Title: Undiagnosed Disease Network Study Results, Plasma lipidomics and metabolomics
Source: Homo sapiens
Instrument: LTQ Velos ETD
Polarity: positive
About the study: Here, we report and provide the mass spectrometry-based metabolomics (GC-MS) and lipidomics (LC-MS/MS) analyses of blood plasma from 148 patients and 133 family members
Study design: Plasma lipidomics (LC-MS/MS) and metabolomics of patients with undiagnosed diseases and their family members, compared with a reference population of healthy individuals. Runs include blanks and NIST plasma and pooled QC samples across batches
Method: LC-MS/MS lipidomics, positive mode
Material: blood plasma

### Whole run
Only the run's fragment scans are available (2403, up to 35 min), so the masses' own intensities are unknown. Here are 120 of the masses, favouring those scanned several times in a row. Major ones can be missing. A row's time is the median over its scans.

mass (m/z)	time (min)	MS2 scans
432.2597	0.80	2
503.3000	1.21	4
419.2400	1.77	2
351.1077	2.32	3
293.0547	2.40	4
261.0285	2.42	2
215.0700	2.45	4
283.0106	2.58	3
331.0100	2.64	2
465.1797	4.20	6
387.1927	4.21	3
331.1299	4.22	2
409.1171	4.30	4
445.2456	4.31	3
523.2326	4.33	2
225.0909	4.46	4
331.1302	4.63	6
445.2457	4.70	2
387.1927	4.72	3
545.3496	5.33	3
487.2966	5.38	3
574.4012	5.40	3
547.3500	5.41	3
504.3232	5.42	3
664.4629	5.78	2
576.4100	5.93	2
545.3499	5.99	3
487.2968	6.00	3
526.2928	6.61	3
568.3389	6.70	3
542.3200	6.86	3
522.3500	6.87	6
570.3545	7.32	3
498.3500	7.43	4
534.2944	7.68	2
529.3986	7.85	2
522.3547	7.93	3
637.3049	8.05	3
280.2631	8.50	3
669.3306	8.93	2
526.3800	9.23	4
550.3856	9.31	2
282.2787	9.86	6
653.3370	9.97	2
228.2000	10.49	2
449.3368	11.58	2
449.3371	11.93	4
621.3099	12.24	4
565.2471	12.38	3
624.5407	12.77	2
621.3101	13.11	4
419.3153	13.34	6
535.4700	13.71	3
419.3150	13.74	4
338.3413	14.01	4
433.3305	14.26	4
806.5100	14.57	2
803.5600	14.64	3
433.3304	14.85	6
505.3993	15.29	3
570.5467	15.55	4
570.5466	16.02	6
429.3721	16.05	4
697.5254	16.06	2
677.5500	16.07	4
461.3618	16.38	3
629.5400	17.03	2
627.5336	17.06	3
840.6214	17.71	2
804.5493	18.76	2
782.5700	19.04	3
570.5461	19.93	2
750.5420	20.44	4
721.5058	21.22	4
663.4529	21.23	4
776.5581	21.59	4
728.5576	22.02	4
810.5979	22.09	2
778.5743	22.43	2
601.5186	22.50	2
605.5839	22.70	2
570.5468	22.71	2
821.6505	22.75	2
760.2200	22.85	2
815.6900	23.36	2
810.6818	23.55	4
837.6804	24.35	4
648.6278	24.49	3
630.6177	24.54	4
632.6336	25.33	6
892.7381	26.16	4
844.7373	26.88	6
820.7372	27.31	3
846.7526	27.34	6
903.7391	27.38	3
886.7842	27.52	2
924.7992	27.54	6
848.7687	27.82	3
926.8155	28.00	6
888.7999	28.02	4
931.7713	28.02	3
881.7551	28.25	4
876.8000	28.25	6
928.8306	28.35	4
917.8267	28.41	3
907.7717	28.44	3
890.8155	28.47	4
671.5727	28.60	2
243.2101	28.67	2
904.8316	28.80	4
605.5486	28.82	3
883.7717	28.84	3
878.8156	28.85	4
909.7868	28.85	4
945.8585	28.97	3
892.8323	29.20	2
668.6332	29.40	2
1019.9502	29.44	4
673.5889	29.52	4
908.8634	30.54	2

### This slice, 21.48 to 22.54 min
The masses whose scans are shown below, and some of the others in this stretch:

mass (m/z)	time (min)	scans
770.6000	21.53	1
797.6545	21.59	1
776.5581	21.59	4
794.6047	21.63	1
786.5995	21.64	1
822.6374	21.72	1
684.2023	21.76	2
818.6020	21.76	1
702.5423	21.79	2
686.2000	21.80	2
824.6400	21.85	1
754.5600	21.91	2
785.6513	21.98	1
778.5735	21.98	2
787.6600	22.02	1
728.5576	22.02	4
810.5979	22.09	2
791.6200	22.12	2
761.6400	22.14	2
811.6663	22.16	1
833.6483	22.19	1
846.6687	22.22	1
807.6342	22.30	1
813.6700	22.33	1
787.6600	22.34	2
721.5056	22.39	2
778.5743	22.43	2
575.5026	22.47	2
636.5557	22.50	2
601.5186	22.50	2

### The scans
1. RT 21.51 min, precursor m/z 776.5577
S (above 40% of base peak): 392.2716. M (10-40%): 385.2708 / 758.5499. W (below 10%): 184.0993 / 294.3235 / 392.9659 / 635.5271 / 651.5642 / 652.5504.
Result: Likely formula C45H78NO7P ([M+H]+, ion C45H79NO7P+). Likely class: Glycerophospholipids.
Annotated peaks:
  m/z 385.2708 C18H42O6P+
  m/z 758.5499 C45H77NO6P+ (H2O lost)

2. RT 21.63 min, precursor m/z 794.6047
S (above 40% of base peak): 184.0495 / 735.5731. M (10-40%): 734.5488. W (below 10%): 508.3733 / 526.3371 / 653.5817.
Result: Likely formula C46H84NO7P ([M+H]+, ion C46H85NO7P+). Likely class: Glycerophospholipids. A better scan would help confirm this.
Annotated peaks:
  m/z 734.5488 C43H77NO6P+ (C3H8O lost)

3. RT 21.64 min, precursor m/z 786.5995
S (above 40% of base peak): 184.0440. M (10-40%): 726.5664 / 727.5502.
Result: Ion formula probably C44H85NO8P+. Likely class: Glycerophospholipids.
Annotated peaks:
  m/z 727.5502 C41H78NO7P+•

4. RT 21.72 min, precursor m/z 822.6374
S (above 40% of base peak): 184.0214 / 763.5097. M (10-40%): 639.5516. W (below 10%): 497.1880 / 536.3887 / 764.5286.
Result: Ion formula probably C48H89NO7P+. A better scan would help confirm this. Much of the strong signal is not assigned to this ion.

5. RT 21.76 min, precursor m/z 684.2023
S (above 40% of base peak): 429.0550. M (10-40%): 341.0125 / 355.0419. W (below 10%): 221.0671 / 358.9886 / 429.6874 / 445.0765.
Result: Likely siloxane background ion. A better scan would help confirm this.

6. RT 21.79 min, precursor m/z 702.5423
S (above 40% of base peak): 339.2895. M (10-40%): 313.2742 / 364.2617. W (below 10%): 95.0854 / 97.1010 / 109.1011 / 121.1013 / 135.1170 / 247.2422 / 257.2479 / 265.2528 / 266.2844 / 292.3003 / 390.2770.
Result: Ion formula C39H77NO7P+; adduct and structure open. Likely class: Glycerophospholipids.
Annotated peaks:
  m/z 95.0854 C7H11+
  m/z 266.2844 C18H36N+
  m/z 313.2742 C19H37O3+
  m/z 339.2895 C21H39O3+
  m/z 390.2770 C20H41NO4P+

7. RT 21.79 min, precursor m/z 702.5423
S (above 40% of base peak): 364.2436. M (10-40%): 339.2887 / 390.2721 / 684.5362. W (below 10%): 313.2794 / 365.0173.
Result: Ion formula probably C39H77NO7P+.

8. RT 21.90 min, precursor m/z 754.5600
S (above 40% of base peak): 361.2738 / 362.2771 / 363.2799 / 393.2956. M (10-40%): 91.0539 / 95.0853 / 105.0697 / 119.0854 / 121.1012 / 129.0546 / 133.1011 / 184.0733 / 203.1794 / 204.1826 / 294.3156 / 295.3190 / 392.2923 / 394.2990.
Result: Fragments with one fitting formula: 133.1011 C10H13+, 129.0546 C6H9O3+, 121.1012 C9H13+, 119.0854 C9H11+, 105.0697 C8H9+, 95.0853 C7H11+, 91.0539 C7H7+.

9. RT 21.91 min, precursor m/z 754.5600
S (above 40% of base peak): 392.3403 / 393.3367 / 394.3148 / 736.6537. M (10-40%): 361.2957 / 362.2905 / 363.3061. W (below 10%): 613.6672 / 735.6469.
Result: Tentative formulas, best first: C39H81NO10P+ 0.17.

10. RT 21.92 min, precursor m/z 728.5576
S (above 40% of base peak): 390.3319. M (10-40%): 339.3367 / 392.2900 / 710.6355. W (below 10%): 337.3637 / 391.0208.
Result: Ion formula probably C41H79NO7P+. A better scan would help confirm this.

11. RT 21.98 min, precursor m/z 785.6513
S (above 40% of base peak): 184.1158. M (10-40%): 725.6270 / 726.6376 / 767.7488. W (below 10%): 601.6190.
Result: Ion formula probably C45H90N2O6P+. Much of the strong signal is not assigned to this ion.

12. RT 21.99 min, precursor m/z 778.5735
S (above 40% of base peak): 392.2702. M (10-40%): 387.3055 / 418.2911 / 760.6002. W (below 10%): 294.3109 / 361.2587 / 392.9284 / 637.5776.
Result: Ion formula probably C45H81NO7P+. A better scan would help confirm this.
Annotated peaks:
  m/z 387.3055 C29H39+

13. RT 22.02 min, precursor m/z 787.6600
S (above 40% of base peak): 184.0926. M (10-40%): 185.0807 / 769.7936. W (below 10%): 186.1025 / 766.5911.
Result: Ion formula probably C45H90N2O6P+. What was isolated is the M+2 isotope of that ion.

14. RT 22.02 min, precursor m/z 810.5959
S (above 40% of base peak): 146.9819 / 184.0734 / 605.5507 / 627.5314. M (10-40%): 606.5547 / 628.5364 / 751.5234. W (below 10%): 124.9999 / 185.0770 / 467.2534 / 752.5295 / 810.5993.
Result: Ion formula C44H86NNaO8P+; adduct and structure open. A better scan would help confirm this.
Annotated peaks:
  m/z 146.9819 C2H5NaO4P+
  m/z 467.2534 C23H41NaO6P+
  m/z 605.5507 C39H73O4+
  m/z 627.5314 C39H72NaO4+ (C5H14NO4P lost)
  m/z 751.5234 C41H77NaO8P+ (C3H9N lost)
  m/z 810.5993 precursor

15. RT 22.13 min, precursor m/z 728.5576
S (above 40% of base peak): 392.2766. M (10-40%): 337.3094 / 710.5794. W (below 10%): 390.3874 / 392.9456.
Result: Ion formula C41H79NO7P+; adduct and structure open. A better scan would help confirm this.

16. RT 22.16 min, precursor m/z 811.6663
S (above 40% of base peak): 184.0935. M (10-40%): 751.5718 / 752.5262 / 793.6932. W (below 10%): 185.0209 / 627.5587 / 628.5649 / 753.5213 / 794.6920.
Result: Ion formula C47H92N2O6P+; adduct and structure open. A better scan would help confirm this.

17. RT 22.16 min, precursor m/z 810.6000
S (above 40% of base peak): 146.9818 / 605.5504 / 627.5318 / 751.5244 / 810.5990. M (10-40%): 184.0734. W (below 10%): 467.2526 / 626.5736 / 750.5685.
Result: Ion formula probably C44H86NNaO8P+. A better scan would help confirm this.
Annotated peaks:
  m/z 146.9818 C2H5NaO4P+
  m/z 751.5244 C41H77NaO8P+ (C3H9N lost)
  m/z 810.5990 precursor

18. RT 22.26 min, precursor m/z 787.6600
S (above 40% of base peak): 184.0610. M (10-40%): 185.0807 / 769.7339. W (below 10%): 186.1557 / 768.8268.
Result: Ion formula probably C45H90N2O6P+. What was isolated is the M+2 isotope of that ion.

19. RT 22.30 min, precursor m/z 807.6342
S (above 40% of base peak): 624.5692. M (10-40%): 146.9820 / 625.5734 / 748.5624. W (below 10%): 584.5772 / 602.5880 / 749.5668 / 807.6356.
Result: A weak lead: SM 40:2;O2, C45H89N2O6P, [M+Na]+.
Annotated peaks:
  m/z 146.9820 C2H5NaO4P+
  m/z 748.5624 C42H80NNaO6P+ (C3H9N lost)
  m/z 807.6356 precursor

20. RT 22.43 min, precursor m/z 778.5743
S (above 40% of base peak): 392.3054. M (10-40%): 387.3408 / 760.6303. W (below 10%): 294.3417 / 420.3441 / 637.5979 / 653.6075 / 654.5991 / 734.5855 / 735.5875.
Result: Ion formula C45H81NO7P+; adduct and structure open. Likely class: Glycerophospholipids. A better scan would help confirm this.
Annotated peaks:
  m/z 734.5855 C44H81NO5P+ (CO2 lost)

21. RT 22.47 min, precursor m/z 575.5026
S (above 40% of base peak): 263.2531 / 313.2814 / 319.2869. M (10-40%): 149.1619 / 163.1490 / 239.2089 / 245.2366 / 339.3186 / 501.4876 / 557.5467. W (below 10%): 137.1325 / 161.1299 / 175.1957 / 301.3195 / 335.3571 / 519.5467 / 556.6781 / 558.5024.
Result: Ion formula C37H67O4+; adduct and structure open. A better scan would help confirm this.

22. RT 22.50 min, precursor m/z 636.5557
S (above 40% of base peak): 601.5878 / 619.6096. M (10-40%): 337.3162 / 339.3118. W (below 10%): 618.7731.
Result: Likely inorganic or metal-containing ion.

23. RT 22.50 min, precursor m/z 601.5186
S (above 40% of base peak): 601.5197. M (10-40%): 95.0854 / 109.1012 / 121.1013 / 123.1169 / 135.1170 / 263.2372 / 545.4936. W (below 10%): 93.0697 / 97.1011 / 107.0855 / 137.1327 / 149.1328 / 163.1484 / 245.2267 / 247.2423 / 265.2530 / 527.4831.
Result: Ion formula probably C39H69O4+.
Annotated peaks:
  m/z 93.0697 C7H9+
  m/z 95.0854 C7H11+
  m/z 97.1011 C7H13+
  m/z 107.0855 C8H11+
  m/z 109.1012 C8H13+
  m/z 121.1013 C9H13+
  m/z 123.1169 C9H15+
  m/z 135.1170 C10H15+
  m/z 137.1327 C10H17+
  m/z 149.1328 C11H17+
  m/z 163.1484 C12H19+
  m/z 245.2267 C18H29+
  m/z 247.2423 C18H31+
  m/z 263.2372 C18H31O+
  m/z 265.2530 C18H33O+
  m/z 527.4831 C36H63O2+ (C3H6O2 lost)
  m/z 545.4936 C36H65O3+ (C3H4O lost)
  m/z 601.5197 precursor

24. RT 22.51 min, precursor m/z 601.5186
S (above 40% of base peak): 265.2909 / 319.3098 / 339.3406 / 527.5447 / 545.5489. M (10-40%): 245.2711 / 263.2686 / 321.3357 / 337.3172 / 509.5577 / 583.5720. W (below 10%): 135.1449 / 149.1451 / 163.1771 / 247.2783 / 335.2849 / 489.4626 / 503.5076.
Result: Ion formula probably C39H69O4+.

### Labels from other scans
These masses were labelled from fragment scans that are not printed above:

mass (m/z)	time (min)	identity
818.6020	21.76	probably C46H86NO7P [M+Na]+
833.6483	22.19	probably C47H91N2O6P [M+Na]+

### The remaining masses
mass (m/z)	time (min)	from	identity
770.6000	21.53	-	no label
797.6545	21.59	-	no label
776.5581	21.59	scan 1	probably C45H78NO7P [M+H]+
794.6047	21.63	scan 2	probably C46H84NO7P [M+H]+
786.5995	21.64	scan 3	tentatively C44H85NO8P+
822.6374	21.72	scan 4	tentatively C48H89NO7P+ (the spectrum may be mixed)
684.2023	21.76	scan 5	probably a siloxane background ion
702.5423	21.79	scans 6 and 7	C39H77NO7P+
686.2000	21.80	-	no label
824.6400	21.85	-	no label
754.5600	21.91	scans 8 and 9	no label
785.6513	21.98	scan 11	tentatively C45H90N2O6P+ (the spectrum may be mixed)
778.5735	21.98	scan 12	tentatively C45H81NO7P+
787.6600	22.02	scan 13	perhaps an isotope peak of C45H90N2O6P+
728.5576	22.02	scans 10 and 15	tentatively C41H79NO7P+
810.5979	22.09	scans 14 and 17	probably C44H86NNaO8P+
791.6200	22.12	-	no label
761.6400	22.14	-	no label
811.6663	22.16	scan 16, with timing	probably [M+H]+ of the molecule that gives 833.6483 (C47H91N2O6P)
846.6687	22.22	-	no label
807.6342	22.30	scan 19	tentatively SM 40:2;O2, C45H89N2O6P [M+Na]+
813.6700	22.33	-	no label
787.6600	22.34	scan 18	perhaps an isotope peak of C45H90N2O6P+
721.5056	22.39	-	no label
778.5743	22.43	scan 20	probably C45H81NO7P+
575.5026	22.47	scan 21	probably C37H67O4+
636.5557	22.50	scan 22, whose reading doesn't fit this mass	no label
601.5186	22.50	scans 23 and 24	tentatively C39H69O4+

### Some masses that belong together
- At 22.19 min, 2 masses probably come from one molecule, C47H91N2O6P: 833.6483 [M+Na]+ and 811.6663 [M+H]+.